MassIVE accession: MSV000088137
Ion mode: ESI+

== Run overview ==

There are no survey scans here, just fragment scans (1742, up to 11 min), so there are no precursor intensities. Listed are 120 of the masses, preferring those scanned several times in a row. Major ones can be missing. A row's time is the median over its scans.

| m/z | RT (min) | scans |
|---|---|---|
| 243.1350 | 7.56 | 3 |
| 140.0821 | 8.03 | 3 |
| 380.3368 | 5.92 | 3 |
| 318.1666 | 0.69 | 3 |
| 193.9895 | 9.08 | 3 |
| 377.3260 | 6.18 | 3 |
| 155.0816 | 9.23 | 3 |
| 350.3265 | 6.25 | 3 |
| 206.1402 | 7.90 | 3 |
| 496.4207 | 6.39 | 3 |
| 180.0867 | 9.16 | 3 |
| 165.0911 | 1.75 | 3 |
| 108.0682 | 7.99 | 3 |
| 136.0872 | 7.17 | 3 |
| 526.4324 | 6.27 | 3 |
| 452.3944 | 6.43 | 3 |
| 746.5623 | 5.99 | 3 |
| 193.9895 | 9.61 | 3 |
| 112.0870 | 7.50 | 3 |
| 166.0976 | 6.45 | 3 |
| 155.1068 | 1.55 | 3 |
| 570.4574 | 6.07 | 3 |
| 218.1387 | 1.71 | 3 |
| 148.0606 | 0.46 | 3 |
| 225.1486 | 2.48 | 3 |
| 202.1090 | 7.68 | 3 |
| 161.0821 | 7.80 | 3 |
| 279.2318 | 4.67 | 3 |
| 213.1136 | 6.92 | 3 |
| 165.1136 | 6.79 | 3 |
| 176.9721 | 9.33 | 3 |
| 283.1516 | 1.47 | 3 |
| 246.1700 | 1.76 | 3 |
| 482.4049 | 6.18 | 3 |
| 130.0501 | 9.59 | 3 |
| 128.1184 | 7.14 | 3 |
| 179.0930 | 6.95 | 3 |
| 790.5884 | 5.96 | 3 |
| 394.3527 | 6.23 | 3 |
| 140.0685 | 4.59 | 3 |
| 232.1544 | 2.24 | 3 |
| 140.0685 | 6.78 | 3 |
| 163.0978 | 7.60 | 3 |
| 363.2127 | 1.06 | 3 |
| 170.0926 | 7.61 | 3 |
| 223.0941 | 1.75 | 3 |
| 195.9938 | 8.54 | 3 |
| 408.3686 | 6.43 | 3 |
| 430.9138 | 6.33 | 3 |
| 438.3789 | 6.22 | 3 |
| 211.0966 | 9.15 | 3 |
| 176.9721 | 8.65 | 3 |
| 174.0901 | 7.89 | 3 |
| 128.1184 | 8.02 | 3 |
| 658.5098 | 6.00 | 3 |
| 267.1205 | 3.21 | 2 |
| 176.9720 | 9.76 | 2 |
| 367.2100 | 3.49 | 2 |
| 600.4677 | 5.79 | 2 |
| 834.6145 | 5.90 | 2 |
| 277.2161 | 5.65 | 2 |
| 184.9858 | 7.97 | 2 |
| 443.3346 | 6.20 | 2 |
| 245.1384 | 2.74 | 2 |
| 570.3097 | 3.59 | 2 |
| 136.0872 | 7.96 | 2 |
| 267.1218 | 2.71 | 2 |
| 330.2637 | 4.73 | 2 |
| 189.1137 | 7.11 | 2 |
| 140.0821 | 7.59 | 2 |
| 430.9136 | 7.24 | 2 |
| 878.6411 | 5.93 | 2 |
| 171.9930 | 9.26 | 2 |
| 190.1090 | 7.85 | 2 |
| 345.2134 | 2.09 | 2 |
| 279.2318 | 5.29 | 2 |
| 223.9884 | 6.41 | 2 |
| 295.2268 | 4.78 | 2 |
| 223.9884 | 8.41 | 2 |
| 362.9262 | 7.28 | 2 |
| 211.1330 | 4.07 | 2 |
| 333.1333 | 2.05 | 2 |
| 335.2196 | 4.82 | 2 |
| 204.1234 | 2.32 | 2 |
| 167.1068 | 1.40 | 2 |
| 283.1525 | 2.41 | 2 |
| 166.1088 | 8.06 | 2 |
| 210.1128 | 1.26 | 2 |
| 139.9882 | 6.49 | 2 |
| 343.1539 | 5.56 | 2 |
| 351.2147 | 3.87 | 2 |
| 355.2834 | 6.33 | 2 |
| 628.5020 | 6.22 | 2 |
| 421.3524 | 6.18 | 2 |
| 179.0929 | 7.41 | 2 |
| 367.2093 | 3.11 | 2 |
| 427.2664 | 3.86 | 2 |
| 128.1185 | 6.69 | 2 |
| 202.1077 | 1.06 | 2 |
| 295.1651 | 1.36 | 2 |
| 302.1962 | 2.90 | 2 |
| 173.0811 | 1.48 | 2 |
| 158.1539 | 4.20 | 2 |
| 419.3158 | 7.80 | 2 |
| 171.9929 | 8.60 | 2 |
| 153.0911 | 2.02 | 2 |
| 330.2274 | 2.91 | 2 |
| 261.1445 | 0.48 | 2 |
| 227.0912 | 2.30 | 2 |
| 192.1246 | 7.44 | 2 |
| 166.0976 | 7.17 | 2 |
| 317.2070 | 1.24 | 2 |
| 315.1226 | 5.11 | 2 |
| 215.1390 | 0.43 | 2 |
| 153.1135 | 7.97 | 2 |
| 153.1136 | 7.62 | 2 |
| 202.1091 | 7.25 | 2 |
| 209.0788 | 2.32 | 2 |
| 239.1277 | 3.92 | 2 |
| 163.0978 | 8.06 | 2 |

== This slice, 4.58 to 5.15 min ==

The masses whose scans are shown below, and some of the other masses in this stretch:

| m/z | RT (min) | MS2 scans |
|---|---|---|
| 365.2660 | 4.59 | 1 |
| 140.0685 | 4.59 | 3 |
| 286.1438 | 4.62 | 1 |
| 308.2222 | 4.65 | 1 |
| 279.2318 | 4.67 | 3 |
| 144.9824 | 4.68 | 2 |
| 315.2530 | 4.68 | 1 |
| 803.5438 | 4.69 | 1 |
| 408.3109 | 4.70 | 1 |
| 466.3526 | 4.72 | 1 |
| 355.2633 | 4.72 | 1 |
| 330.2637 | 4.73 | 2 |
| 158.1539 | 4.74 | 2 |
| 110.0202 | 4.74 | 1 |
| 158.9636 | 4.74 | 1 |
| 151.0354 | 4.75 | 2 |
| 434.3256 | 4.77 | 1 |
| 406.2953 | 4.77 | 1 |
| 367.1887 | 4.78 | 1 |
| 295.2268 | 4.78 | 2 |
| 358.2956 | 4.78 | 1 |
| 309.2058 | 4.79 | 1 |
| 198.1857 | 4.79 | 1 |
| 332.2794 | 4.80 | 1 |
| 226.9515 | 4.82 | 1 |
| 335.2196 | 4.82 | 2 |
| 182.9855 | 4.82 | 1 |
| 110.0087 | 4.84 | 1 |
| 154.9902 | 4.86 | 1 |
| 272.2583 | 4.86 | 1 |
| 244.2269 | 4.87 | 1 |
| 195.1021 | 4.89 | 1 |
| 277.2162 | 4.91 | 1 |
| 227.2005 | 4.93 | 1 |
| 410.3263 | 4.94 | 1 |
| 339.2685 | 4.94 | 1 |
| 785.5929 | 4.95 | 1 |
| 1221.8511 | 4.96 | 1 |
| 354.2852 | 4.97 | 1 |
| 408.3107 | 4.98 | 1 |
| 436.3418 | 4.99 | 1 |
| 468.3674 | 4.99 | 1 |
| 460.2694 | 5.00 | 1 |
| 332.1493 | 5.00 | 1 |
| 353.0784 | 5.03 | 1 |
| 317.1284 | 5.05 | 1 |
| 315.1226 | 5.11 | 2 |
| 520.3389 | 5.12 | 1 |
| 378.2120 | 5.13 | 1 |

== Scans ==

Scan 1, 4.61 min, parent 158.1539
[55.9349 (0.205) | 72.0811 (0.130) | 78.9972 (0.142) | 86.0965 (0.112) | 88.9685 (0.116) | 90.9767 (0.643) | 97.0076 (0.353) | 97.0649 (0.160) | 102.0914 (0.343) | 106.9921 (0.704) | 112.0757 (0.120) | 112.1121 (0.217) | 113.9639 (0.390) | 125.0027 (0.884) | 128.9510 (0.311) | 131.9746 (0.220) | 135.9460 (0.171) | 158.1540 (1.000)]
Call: Tentative composition C9H20NO+. Some main peaks are unassigned, so the spectrum may be mixed.

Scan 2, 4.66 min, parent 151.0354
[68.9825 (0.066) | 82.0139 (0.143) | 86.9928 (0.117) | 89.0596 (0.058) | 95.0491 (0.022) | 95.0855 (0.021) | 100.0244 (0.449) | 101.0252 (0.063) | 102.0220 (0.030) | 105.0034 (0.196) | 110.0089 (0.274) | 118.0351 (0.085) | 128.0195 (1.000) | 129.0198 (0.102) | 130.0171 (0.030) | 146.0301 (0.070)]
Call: Reads as magnesium adduct ion (MgC5H7N2O2+). Estimated probability 0.79.

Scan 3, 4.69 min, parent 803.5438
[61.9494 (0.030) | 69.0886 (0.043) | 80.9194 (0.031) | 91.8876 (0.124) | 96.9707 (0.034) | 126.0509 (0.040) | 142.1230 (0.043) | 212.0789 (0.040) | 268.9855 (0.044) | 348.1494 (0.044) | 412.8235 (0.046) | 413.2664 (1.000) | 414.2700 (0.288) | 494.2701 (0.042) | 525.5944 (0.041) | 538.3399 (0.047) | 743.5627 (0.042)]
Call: Tentative composition C48H76NaO8+. Estimated probability 0.89.
Annotated peaks:
  413.2664 C24H38NaO4+

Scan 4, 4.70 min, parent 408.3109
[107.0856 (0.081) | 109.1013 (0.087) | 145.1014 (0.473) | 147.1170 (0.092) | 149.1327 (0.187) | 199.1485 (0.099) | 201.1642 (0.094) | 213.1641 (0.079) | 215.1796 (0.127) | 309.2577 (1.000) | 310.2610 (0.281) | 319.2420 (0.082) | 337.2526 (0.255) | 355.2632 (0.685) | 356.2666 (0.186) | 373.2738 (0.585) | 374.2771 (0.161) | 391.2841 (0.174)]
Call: Formula C24H38O4, ion [M+NH4]+. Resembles 12-Ketolithocholic acid (CC(CCC(=O)O)C1CCC2C3CCC4CC(O)CCC4(C)C3CC(=O)C12C) but not peak for peak; possibly an isomer.
Annotated peaks:
  107.0856 C8H11+
  109.1013 C8H13+
  145.1014 C11H13+
  147.1170 C11H15+
  149.1327 C11H17+
  199.1485 C15H19+
  201.1642 C15H21+
  213.1641 C16H21+
  215.1796 C16H23+
  309.2577 C23H33+
  337.2526 C24H33O+
  355.2632 C24H35O2+ (loss of 2 H2O + NH3)
  373.2738 C24H37O3+ (loss of H2O + NH3)
  391.2841 C24H39O4+ (loss of NH3)

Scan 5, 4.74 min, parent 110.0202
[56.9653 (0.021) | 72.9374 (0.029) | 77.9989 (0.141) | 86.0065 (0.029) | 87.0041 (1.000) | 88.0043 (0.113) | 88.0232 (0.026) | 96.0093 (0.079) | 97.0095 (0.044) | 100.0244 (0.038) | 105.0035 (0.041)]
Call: Reads as inorganic or metal-containing ion. A better scan would help confirm this. Estimated probability 0.89.

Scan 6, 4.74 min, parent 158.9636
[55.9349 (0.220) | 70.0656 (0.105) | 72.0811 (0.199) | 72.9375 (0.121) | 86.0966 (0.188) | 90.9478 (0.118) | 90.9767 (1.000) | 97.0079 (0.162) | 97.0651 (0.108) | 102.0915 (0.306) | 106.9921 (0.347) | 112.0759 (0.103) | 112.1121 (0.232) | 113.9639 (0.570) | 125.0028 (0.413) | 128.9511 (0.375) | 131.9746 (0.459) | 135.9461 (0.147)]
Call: Reads as salt cluster ion. A better scan would help confirm this. Estimated probability 0.67.

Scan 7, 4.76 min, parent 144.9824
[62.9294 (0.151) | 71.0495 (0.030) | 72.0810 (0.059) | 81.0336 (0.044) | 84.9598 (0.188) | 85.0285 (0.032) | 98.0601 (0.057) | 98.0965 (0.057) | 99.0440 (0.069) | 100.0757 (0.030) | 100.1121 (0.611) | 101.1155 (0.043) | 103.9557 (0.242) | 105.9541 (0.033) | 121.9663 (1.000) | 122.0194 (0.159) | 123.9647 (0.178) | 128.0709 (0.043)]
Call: Reads as inorganic or metal-containing ion. A better scan would help confirm this. Estimated probability 0.78.

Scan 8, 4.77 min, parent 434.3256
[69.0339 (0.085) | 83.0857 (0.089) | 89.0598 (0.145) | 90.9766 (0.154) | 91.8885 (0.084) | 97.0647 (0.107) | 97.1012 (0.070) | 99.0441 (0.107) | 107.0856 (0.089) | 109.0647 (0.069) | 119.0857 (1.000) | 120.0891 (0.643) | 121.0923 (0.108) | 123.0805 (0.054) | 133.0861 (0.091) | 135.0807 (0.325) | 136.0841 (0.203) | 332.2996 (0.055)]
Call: Tentative composition C26H44NO4+. A better scan would help confirm this. Estimated probability 0.80.
Annotated peaks:
  69.0339 C4H5O+
  83.0857 C6H11+
  97.0647 C6H9O+
  97.1012 C7H13+
  99.0441 C5H7O2+
  107.0856 C8H11+
  109.0647 C7H9O+
  119.0857 C9H11+
  123.0805 C8H11O+
  135.0807 C9H11O+

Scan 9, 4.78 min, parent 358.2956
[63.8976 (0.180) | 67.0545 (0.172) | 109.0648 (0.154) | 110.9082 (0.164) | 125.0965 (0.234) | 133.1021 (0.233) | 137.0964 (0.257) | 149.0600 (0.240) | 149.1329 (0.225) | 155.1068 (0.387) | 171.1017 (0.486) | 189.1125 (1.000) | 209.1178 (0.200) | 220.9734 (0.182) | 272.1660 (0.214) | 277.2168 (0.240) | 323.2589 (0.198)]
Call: Tentative composition C20H40NO4+. Estimated probability 0.74.
Annotated peaks:
  67.0545 C5H7+
  109.0648 C7H9O+
  125.0965 C8H13O+
  133.1021 C10H13+
  137.0964 C9H13O+
  149.0600 C9H9O2+
  149.1329 C11H17+
  155.1068 C9H15O2+
  171.1017 C9H15O3+
  189.1125 C9H17O4+
  277.2168 C18H29O2+
  323.2589 C20H35O3+ (loss of H2O + NH3)

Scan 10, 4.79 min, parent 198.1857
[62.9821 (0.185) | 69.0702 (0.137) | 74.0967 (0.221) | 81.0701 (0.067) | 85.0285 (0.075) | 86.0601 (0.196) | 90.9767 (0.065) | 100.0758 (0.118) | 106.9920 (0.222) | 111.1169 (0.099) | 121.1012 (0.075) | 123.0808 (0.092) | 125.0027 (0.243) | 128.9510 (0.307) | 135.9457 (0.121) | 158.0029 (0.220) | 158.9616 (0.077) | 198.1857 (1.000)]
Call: Ion formula C12H24NO+; adduct and structure open. A better scan would help confirm this.

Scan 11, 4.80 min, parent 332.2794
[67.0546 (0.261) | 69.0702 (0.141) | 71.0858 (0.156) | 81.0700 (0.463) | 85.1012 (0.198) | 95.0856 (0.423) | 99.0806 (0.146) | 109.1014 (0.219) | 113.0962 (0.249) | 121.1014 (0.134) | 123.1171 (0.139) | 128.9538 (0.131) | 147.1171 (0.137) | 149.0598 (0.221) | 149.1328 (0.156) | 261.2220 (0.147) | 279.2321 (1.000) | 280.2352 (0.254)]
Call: Likely formula C18H34O4 ([M+NH4]+, ion C18H38NO4+). Estimated probability 0.96.
Annotated peaks:
  67.0546 C5H7+
  69.0702 C5H9+
  71.0858 C5H11+
  81.0700 C6H9+
  85.1012 C6H13+
  95.0856 C7H11+
  99.0806 C6H11O+
  109.1014 C8H13+
  113.0962 C7H13O+
  121.1014 C9H13+
  123.1171 C9H15+
  147.1171 C11H15+
  149.1328 C11H17+
  261.2220 C18H29O+
  279.2321 C18H31O2+ (loss of 2 H2O + NH3)

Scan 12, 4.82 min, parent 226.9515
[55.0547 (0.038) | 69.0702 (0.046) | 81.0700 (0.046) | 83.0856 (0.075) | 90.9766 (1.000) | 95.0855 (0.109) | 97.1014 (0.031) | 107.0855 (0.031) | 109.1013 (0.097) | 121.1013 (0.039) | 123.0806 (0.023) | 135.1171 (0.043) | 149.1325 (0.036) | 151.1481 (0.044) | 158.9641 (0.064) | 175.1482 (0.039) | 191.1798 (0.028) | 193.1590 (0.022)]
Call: Reads as salt cluster ion. Estimated probability 0.94.

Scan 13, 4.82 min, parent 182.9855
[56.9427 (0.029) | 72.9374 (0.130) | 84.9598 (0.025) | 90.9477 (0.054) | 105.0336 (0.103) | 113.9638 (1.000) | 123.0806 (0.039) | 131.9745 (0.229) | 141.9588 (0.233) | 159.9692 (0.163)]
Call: Reads as inorganic or metal-containing ion. Estimated probability 0.80.

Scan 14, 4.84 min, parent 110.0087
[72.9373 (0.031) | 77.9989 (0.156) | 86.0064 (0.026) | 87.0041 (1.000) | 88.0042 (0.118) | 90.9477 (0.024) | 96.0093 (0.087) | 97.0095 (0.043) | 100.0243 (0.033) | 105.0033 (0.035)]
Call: Reads as magnesium adduct ion (MgC3H4NO2+). Estimated probability 0.94.

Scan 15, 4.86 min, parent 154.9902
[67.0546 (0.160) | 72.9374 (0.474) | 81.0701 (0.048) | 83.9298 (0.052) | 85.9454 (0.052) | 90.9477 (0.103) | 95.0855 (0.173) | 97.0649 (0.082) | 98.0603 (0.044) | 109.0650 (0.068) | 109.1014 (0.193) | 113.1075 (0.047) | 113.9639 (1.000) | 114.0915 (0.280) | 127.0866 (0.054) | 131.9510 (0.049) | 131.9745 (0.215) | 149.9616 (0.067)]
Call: Reads as iron adduct ion (FeC4H7N2O+). Estimated probability 0.96.

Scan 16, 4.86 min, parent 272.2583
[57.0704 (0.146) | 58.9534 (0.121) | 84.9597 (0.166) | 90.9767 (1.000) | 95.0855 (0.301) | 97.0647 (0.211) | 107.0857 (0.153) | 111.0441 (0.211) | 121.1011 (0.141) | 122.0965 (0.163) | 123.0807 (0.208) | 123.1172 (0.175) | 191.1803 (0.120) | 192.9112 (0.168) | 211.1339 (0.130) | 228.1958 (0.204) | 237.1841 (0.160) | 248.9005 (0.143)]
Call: Tentative composition C16H34NO2+.

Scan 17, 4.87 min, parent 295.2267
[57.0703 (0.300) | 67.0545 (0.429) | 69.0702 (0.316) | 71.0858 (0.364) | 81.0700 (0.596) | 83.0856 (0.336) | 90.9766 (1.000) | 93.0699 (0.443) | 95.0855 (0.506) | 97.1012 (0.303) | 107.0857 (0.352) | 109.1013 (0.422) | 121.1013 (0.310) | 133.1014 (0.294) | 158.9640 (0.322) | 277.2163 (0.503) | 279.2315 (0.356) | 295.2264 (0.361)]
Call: Likely formula C18H30O3 ([M+H]+, ion C18H31O3+). Estimated probability 0.84.
Annotated peaks:
  57.0703 C4H9+
  67.0545 C5H7+
  69.0702 C5H9+
  71.0858 C5H11+
  81.0700 C6H9+
  83.0856 C6H11+
  93.0699 C7H9+
  95.0855 C7H11+
  97.1012 C7H13+
  107.0857 C8H11+
  109.1013 C8H13+
  121.1013 C9H13+
  133.1014 C10H13+
  277.2163 C18H29O2+ (loss of H2O)
  295.2264 precursor

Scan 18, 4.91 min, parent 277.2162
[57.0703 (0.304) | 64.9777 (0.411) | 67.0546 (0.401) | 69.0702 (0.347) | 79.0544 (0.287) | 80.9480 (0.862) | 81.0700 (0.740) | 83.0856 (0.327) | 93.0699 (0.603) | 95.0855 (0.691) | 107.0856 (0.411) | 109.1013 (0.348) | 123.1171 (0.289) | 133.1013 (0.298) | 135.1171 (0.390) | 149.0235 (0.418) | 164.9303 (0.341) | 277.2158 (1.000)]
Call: Ion formula C18H29O2+; adduct and structure open. Estimated probability 1.00.
Annotated peaks:
  57.0703 C4H9+
  67.0546 C5H7+
  69.0702 C5H9+
  79.0544 C6H7+
  81.0700 C6H9+
  83.0856 C6H11+
  93.0699 C7H9+
  95.0855 C7H11+
  107.0856 C8H11+
  109.1013 C8H13+
  123.1171 C9H15+
  133.1013 C10H13+
  135.1171 C10H15+
  277.2158 precursor

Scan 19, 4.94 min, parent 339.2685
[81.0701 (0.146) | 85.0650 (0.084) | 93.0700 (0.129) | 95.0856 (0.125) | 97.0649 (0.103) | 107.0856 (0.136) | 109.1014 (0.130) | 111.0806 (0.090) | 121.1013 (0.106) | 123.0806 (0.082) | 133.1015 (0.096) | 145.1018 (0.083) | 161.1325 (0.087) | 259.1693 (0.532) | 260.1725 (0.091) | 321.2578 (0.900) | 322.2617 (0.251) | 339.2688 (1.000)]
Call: Tentative composition C24H35O+. Estimated probability 0.81.
Annotated peaks:
  81.0701 C6H9+
  85.0650 C5H9O+
  93.0700 C7H9+
  95.0856 C7H11+
  97.0649 C6H9O+
  107.0856 C8H11+
  109.1014 C8H13+
  111.0806 C7H11O+
  121.1013 C9H13+
  123.0806 C8H11O+
  133.1015 C10H13+
  145.1018 C11H13+
  161.1325 C12H17+
  321.2578 C24H33+ (loss of H2O)
  339.2688 precursor

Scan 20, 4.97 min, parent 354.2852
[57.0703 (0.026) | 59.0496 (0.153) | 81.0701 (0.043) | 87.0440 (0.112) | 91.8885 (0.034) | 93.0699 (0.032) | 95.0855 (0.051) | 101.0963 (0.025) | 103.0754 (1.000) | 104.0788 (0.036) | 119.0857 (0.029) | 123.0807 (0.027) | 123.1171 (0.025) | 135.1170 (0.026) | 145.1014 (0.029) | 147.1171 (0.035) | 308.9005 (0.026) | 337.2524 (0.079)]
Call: Tentatively CCCCOCCOCCOCOCCOCCOCCCC (C17H36O6, [M+NH4]+). Estimated probability 0.51.
Possible structures for C17H36O6 [M+NH4]+ (probability):
  CCCCOCCOCCOCOCCOCCOCCCC 0.51
  CC(C)COCCOCCOCOCCOCCOCC(C)C 0.06
  not listed 0.43
Annotated peaks:
  59.0496 C3H7O+
  81.0701 C6H9+
  87.0440 C4H7O2+
  95.0855 C7H11+
  103.0754 C5H11O2+

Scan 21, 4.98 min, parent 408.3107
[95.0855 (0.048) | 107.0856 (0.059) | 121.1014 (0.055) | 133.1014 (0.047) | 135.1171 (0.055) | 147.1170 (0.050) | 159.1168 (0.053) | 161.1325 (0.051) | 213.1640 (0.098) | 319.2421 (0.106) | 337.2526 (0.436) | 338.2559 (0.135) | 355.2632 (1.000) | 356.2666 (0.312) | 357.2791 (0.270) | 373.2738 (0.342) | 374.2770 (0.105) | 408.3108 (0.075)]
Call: [M+NH4]+ of C24H38O4; a weak lead is 7alpha-hydroxy-3-oxo-5beta-cholan-24-oate, CC(CCC(=O)O)C1CCC2C3C(O)CC4CC(=O)CCC4(C)C3CCC12C or something close to it. Estimated probability 0.69. Likely class: Steroids and steroid derivatives.
Possible structures for C24H38O4 [M+NH4]+ (probability):
  7alpha-hydroxy-3-oxo-5beta-cholan-24-oate, CC(CCC(=O)O)C1CCC2C3C(O)CC4CC(=O)CCC4(C)C3CCC12C 0.42
  12alpha-hydroxy-3-oxo-5beta-cholan-24-oate, CC(CCC(=O)O)C1CCC2C3CCC4CC(=O)CCC4(C)C3CC(O)C12C 0.24
  3beta-Hydroxy-11-oxo-5beta-cholan-24-oic Acid, CC(CCC(=O)O)C1CCC2C3CCC4CC(O)CCC4(C)C3C(=O)CC12C 0.06
  CC(CCC(=O)O)C1CCC2C3CC(=O)C4CC(O)CCC4(C)C3CCC12C 0.05
  not listed 0.23
Annotated peaks:
  95.0855 C7H11+
  107.0856 C8H11+
  121.1014 C9H13+
  133.1014 C10H13+
  135.1171 C10H15+
  147.1170 C11H15+
  159.1168 C12H15+
  161.1325 C12H17+
  213.1640 C16H21+
  319.2421 C24H31+
  337.2526 C24H33O+
  355.2632 C24H35O2+ (loss of 2 H2O + NH3)
  373.2738 C24H37O3+ (loss of H2O + NH3)
  408.3108 precursor

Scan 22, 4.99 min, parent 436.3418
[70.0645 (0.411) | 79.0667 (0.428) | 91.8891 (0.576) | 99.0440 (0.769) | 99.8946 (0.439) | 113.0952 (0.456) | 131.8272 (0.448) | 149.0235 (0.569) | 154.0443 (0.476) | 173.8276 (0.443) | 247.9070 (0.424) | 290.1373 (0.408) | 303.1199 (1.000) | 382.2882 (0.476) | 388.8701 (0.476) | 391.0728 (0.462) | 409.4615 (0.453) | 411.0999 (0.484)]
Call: Tentative composition C26H46NO4+. Some main peaks are unassigned, so the spectrum may be mixed.

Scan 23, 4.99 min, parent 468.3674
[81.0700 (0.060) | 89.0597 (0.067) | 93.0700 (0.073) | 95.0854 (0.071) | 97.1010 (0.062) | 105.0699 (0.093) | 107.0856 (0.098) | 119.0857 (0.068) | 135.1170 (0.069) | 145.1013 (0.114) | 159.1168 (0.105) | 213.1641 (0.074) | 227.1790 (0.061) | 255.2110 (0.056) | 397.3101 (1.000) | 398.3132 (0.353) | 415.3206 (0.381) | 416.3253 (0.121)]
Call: [M+NH4]+ of C27H46O5, probably trihydroxycholestanoic acid, CC(CCCC(C)C1CCC2C3C(O)CC4CC(O)CCC4(C)C3CC(O)C12C)C(=O)O. Estimated probability 0.76. Likely class: Steroids and steroid derivatives.
Possible structures for C27H46O5 [M+NH4]+ (probability):
  trihydroxycholestanoic acid, CC(CCCC(C)C1CCC2C3C(O)CC4CC(O)CCC4(C)C3CC(O)C12C)C(=O)O 0.76
  CC(CCCC(C)C1CC(O)C2C3C(O)CC4CC(O)CCC4(C)C3CCC12C)C(=O)O 0.03
  not listed 0.21
Annotated peaks:
  81.0700 C6H9+
  93.0700 C7H9+
  95.0854 C7H11+
  97.1010 C7H13+
  105.0699 C8H9+
  107.0856 C8H11+
  119.0857 C9H11+
  135.1170 C10H15+
  145.1013 C11H13+
  159.1168 C12H15+
  213.1641 C16H21+
  227.1790 C17H23+
  255.2110 C19H27+
  397.3101 C27H41O2+
  415.3206 C27H43O3+ (loss of 2 H2O + NH3)

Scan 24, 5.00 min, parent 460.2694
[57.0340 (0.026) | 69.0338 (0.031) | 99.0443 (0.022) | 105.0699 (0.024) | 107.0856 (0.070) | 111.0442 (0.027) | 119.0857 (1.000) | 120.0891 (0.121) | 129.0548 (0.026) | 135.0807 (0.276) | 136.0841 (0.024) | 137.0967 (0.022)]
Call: Ion formula C26H38NO6+; adduct and structure open. A better scan would help confirm this. Estimated probability 0.95.
Annotated peaks:
  107.0856 C8H11+
  119.0857 C9H11+
  135.0807 C9H11O+

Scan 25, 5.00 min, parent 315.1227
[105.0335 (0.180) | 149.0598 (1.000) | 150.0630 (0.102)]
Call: [M+H]+ of C18H18O5, probably Diethylene glycol dibenzoate, O=C(OCCOCCOC(=O)c1ccccc1)c1ccccc1. Estimated probability 0.84.
Possible structures for C18H18O5 [M+H]+ (probability):
  Diethylene glycol dibenzoate, O=C(OCCOCCOC(=O)c1ccccc1)c1ccccc1 0.84
  not listed 0.16
Annotated peaks:
  105.0335 C7H5O+ benzoyl
  149.0598 C9H9O2+ (*CCOC(=O)c1ccccc1)

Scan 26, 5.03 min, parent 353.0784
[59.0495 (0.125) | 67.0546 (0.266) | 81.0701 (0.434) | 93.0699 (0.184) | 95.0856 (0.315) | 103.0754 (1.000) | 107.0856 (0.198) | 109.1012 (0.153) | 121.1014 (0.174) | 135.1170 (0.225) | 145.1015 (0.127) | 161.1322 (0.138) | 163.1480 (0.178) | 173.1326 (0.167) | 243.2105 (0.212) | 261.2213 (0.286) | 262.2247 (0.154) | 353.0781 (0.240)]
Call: Comes out with scan 25, and the two masses fit one molecule, C18H18O5, as [M+H]+ there and [M+K]+ here. The ion is then C18H18KO5+.
Annotated peaks:
  59.0495 C3H7O+
  67.0546 C5H7+
  81.0701 C6H9+
  93.0699 C7H9+
  95.0856 C7H11+
  103.0754 C5H11O2+
  107.0856 C8H11+
  109.1012 C8H13+
  121.1014 C9H13+
  135.1170 C10H15+
  145.1015 C11H13+
  353.0781 precursor

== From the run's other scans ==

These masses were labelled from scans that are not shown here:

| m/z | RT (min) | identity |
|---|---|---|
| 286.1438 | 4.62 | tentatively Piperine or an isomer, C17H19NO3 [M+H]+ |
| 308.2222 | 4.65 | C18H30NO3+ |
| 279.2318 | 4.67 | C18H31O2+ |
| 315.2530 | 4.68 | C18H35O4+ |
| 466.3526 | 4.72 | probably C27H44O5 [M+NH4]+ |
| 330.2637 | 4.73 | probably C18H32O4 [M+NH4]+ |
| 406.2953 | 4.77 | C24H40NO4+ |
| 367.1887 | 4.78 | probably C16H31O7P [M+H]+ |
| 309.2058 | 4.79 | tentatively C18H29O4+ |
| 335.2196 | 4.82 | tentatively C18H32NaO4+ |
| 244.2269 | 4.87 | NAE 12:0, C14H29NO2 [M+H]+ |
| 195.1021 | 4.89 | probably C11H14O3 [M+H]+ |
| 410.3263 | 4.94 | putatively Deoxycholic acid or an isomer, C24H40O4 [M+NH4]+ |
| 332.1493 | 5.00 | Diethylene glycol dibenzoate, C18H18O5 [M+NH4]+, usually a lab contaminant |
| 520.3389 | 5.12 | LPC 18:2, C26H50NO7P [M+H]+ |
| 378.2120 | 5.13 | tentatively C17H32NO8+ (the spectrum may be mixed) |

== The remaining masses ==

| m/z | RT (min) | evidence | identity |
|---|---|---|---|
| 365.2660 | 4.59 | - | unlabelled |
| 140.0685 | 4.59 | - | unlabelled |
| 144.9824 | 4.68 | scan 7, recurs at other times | probably an inorganic or metal-containing ion (perhaps background, or a peak's tail) |
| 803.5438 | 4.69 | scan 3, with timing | probably [2M+Na]+ of the molecule that gives 408.3109 (tentatively 12-Ketolithocholic acid or an isomer) |
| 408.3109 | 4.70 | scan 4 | tentatively 12-Ketolithocholic acid or an isomer, C24H38O4 [M+NH4]+ |
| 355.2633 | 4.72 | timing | probably [M+H-2H2O]+ of the molecule that gives 408.3109 (tentatively 12-Ketolithocholic acid or an isomer) |
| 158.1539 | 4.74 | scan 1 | tentatively C9H20NO+ (the spectrum may be mixed) |
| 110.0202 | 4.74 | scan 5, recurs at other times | probably an inorganic or metal-containing ion (perhaps background, or a peak's tail) |
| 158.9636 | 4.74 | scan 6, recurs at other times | probably a salt cluster ion (perhaps background, or a peak's tail) |
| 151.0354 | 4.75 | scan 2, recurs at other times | probably a magnesium adduct ion (perhaps background, or a peak's tail) |
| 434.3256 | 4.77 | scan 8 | tentatively C26H44NO4+ |
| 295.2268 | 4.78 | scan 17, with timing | probably [M+H-H2O]+ of the molecule that gives 330.2637 (C18H32O4) |
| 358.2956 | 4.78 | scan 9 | tentatively C20H40NO4+ |
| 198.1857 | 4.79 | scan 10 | probably C12H24NO+ |
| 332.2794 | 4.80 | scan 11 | probably C18H34O4 [M+NH4]+ |
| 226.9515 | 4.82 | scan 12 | probably a salt cluster ion |
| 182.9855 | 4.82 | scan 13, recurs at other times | probably an inorganic or metal-containing ion (perhaps background, or a peak's tail) |
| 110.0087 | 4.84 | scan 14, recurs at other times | probably a magnesium adduct ion (perhaps background, or a peak's tail) |
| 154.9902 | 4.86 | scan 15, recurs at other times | probably an iron adduct ion (perhaps background, or a peak's tail) |
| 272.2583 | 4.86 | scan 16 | tentatively C16H34NO2+ |
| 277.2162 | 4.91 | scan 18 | C18H29O2+ |
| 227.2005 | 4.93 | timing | probably [M+H-NH3]+ of the molecule that gives 244.2269 (NAE 12:0) |
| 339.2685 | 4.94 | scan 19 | tentatively C24H35O+ |
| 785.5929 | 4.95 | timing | probably [2M+H]+ of the molecule that gives 410.3263 (putatively Deoxycholic acid or an isomer) |
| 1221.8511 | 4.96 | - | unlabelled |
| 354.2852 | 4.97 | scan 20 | tentatively CCCCOCCOCCOCOCCOCCOCCCC, C17H36O6 [M+NH4]+, usually a lab contaminant |
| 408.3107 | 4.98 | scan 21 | tentatively 7alpha-hydroxy-3-oxo-5beta-cholan-24-oate or an isomer, C24H38O4 [M+NH4]+ |
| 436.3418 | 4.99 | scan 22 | tentatively C26H46NO4+ (the spectrum may be mixed) |
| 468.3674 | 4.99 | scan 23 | likely trihydroxycholestanoic acid, C27H46O5 [M+NH4]+ |
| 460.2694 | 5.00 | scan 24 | probably C26H38NO6+ |
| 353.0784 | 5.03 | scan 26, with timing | probably [M+K]+ of the molecule that gives 315.1226 (likely Diethylene glycol dibenzoate), usually a lab contaminant |
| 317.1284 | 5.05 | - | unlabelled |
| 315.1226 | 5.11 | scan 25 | likely Diethylene glycol dibenzoate, C18H18O5 [M+H]+, usually a lab contaminant |

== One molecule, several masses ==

- At 4.70 min, 3 masses probably come from one molecule, tentatively 12-Ketolithocholic acid or an isomer (C24H38O4): 408.3109 [M+NH4]+, 355.2633 [M+H-2H2O]+ and 803.5438 [2M+Na]+.
- At 4.73 min, 2 masses probably come from one molecule, C18H32O4: 330.2637 [M+NH4]+ and 295.2268 [M+H-H2O]+.
- At 4.87 min, 2 masses probably come from one molecule, NAE 12:0 (C14H29NO2): 244.2269 [M+H]+ and 227.2005 [M+H-NH3]+.
- At 4.94 min, 2 masses probably come from one molecule, putatively Deoxycholic acid or an isomer (C24H40O4): 410.3263 [M+NH4]+ and 785.5929 [2M+H]+.
- At 5.11 min, 2 masses probably come from one molecule, likely Diethylene glycol dibenzoate (C18H18O5), usually a lab contaminant: 315.1226 [M+H]+ and 353.0784 [M+K]+.